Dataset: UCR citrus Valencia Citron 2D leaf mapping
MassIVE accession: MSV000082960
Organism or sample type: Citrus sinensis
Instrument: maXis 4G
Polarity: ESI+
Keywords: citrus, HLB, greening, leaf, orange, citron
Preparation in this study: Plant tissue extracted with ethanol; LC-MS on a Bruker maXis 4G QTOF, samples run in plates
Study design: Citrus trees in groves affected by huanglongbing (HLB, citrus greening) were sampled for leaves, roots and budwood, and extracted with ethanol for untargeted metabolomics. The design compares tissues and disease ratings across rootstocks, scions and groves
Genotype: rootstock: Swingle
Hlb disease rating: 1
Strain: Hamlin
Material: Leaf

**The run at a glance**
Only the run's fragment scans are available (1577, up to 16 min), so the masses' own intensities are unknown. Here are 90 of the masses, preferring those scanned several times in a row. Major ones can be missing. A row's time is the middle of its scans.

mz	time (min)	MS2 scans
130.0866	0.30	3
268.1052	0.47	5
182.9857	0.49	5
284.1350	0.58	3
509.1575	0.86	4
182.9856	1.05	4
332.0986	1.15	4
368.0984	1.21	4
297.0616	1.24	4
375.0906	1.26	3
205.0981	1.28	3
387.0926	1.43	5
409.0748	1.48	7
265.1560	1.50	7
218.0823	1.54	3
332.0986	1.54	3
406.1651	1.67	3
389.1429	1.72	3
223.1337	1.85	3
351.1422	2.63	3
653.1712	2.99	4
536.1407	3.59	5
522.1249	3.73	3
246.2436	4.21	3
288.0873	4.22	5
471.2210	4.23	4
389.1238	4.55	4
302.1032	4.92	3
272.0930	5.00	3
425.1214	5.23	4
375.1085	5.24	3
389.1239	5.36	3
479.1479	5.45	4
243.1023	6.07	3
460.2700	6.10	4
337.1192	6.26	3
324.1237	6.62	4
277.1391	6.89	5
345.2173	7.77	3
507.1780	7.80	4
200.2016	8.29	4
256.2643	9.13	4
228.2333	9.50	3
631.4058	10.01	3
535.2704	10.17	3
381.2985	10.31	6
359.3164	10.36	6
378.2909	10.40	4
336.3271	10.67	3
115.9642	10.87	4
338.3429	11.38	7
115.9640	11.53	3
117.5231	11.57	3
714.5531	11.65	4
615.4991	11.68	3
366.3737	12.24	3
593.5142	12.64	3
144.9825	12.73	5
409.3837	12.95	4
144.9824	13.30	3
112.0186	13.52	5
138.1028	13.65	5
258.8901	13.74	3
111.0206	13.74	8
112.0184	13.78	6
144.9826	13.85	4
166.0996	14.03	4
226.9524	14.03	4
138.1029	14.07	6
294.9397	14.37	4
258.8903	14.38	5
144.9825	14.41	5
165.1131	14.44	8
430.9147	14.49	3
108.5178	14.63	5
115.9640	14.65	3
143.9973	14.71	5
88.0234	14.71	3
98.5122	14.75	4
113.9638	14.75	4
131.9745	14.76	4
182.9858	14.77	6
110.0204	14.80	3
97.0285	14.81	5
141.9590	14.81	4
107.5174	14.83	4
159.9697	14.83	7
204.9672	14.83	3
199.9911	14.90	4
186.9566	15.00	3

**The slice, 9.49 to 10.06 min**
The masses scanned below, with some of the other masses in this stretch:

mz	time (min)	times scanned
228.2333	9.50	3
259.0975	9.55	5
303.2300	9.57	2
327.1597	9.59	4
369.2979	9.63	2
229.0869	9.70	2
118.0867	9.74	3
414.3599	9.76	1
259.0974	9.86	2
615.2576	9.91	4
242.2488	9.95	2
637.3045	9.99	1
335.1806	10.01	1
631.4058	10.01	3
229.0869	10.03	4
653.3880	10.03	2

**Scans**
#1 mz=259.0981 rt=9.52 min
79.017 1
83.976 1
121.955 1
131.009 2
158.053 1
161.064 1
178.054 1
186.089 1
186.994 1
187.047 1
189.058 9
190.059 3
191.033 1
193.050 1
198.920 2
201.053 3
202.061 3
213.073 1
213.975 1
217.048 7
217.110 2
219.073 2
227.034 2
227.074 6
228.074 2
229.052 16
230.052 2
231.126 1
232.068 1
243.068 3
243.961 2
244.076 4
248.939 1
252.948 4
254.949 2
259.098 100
The ion is C15H15O4+. This scan alone may not settle the call.

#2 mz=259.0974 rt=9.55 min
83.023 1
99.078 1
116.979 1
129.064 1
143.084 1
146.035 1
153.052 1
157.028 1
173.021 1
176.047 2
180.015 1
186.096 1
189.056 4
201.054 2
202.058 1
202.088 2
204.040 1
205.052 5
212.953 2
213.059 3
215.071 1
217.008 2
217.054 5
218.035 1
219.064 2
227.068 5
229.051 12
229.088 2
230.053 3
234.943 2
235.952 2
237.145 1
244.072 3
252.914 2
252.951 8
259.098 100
The ion is C15H15O4+.

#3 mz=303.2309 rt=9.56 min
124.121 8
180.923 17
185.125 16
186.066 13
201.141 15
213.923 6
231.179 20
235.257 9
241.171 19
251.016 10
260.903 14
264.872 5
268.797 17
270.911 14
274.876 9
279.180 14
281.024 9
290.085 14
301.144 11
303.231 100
The ion is C18H32NaO2+. This ion alone may not settle the call. Some main peaks are unassigned, so the spectrum may be mixed.

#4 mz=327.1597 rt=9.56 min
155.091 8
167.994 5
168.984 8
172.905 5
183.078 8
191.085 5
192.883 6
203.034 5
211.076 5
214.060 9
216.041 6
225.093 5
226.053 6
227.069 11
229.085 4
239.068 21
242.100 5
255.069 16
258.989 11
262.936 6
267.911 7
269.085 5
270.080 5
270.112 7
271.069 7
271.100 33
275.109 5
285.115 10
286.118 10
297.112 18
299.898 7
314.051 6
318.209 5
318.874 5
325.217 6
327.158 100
Tentative composition C20H23O4+.

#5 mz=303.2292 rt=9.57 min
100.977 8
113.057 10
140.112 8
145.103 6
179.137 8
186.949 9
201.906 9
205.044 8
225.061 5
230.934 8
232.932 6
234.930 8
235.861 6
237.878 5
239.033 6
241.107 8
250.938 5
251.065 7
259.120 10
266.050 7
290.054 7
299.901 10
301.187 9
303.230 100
The ion is C18H32NaO2+. This ion alone may not settle the call.

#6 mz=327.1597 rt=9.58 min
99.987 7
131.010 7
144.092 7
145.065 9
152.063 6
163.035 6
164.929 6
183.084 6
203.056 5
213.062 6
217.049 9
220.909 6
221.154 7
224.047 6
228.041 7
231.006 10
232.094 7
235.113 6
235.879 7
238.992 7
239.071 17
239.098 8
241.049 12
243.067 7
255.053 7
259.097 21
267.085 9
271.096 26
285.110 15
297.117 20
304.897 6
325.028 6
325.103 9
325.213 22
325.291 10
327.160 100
Tentative composition C20H23O4+.

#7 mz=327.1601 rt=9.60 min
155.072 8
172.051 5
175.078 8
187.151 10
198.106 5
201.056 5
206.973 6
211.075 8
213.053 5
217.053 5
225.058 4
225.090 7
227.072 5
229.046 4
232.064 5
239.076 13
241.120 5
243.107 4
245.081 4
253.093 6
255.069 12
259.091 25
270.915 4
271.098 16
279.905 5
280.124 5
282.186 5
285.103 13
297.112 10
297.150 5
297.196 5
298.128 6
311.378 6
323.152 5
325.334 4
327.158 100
Tentative composition C20H23O4+.

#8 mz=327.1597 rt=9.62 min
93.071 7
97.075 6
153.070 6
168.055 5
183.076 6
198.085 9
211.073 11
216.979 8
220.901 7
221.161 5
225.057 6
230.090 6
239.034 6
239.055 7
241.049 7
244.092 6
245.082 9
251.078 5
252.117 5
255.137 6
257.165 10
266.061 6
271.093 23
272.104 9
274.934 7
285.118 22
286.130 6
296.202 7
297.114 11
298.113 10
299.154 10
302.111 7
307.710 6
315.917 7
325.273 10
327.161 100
Tentative composition C20H23O4+.

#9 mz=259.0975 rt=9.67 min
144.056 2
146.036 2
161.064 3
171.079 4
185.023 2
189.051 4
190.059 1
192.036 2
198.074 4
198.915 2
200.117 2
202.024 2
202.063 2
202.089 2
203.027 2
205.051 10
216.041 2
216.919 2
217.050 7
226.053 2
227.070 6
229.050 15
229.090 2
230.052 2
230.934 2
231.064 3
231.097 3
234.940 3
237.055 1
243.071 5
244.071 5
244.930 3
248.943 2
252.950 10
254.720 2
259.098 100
C15H15O4+; most likely C15H14O4 as [M+H]+. No structure assigned.

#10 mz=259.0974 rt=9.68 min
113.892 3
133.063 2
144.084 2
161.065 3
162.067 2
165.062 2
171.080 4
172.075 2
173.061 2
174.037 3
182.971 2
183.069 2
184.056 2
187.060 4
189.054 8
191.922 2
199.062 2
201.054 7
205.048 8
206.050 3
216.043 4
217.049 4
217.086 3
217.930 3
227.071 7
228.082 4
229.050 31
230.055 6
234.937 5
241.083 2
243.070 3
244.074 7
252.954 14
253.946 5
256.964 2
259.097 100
C15H15O4+; most likely C15H14O4 as [M+H]+. No structure assigned. (p = 0.72).
Peak formulas, by exact mass:
133.063 C9H9O+
171.080 C12H11O+ loss of C3H4O3
173.061 C11H9O2+ loss of C4H6O2
189.054 C11H9O3+ loss of C4H6O
201.054 C12H9O3+ loss of C3H6O
205.048 C11H9O4+ loss of C4H6
217.049 C12H9O4+ loss of C3H6
217.086 C13H13O3+ loss of C2H2O
227.071 C14H11O3+ loss of CH4O
229.050 C13H9O4+ loss of C2H6
259.097 C15H15O4+ precursor

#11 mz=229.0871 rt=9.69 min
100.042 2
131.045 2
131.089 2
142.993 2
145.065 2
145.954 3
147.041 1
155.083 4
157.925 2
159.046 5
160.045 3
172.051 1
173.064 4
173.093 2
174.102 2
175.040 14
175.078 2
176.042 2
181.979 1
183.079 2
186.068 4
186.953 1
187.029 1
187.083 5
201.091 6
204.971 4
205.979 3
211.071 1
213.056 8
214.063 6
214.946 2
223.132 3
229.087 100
The ion is C14H13O3+.

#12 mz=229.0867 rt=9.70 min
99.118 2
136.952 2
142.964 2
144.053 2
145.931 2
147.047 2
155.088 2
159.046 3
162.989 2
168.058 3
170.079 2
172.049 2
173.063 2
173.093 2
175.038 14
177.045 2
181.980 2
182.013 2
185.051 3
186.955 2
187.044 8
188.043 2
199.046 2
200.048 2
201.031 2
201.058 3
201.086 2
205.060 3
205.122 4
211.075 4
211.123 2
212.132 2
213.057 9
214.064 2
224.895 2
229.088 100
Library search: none. No confident formula. Precursor loses H2O to 211.075.

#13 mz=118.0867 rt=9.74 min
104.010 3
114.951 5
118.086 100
The ion is C5H12NO2+. This scan alone may not settle the call.

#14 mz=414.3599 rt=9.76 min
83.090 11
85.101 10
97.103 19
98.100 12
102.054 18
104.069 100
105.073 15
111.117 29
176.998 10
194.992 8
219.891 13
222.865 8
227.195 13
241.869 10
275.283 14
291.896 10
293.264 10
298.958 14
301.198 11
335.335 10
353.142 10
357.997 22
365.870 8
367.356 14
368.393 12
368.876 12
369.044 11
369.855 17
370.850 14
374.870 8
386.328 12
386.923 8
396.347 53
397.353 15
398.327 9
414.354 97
Tentative composition C24H48NO4+.

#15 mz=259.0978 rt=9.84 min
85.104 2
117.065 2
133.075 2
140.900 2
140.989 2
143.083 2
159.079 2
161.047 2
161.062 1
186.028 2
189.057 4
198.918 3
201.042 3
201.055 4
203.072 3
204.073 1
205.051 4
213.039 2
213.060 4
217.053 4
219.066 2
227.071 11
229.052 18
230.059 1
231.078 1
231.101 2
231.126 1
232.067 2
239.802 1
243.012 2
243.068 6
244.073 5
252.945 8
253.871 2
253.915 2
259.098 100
Tentative composition C15H15O4+.

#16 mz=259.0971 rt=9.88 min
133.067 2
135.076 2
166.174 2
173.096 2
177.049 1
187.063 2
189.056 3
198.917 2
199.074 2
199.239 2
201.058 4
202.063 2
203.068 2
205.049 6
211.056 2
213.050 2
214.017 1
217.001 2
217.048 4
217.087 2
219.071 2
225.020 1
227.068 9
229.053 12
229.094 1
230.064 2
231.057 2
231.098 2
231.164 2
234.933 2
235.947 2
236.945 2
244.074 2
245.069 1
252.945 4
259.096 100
The ion is C15H15O4+.

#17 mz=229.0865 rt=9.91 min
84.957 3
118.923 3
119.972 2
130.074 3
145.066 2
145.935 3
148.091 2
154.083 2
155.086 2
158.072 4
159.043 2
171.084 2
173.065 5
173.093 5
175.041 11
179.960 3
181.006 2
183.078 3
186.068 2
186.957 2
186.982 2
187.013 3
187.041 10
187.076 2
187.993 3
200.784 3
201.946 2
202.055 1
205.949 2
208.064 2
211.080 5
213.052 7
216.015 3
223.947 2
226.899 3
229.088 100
The ion is C14H13O3+.

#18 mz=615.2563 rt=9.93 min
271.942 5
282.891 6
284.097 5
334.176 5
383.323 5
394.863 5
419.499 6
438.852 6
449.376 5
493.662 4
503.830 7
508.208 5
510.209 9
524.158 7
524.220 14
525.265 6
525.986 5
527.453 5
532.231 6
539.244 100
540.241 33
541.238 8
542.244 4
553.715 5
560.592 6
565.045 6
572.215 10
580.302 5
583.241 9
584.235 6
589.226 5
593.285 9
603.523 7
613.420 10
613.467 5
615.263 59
Tentative composition C35H36N4NaO5+. This ion alone may not settle the call. (p = 0.76).
Peak formulas, by exact mass:
572.215 C33H31N3NaO5+ loss of C2H5N
615.263 C35H36N4NaO5+ precursor

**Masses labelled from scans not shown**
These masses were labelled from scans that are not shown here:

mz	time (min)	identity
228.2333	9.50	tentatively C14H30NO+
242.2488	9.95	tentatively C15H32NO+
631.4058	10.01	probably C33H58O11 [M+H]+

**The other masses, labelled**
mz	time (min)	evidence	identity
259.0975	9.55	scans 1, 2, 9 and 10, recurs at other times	probably C15H14O4 [M+H]+ (perhaps background, or a peak's tail)
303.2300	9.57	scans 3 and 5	probably C18H32NaO2+ (the spectrum may be mixed)
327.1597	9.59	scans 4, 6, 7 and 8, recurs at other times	tentatively C20H23O4+ (perhaps background, or a peak's tail)
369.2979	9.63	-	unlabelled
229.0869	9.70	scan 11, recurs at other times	probably C14H13O3+ (perhaps background, or a peak's tail)
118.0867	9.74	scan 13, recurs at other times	probably C5H12NO2+ (perhaps background, or a peak's tail)
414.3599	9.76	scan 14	tentatively C24H48NO4+
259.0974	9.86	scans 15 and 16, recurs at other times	tentatively C15H15O4+ (perhaps background, or a peak's tail)
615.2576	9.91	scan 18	tentatively C35H36N4NaO5+
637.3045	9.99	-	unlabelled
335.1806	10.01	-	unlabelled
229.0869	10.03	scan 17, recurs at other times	probably C14H13O3+ (perhaps background, or a peak's tail)
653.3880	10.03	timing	probably [M+Na]+ of the molecule that gives 631.4058 (C33H58O11)

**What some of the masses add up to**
- At 10.01 min, 2 masses probably come from one molecule, C33H58O11: 631.4058 [M+H]+ and 653.3880 [M+Na]+.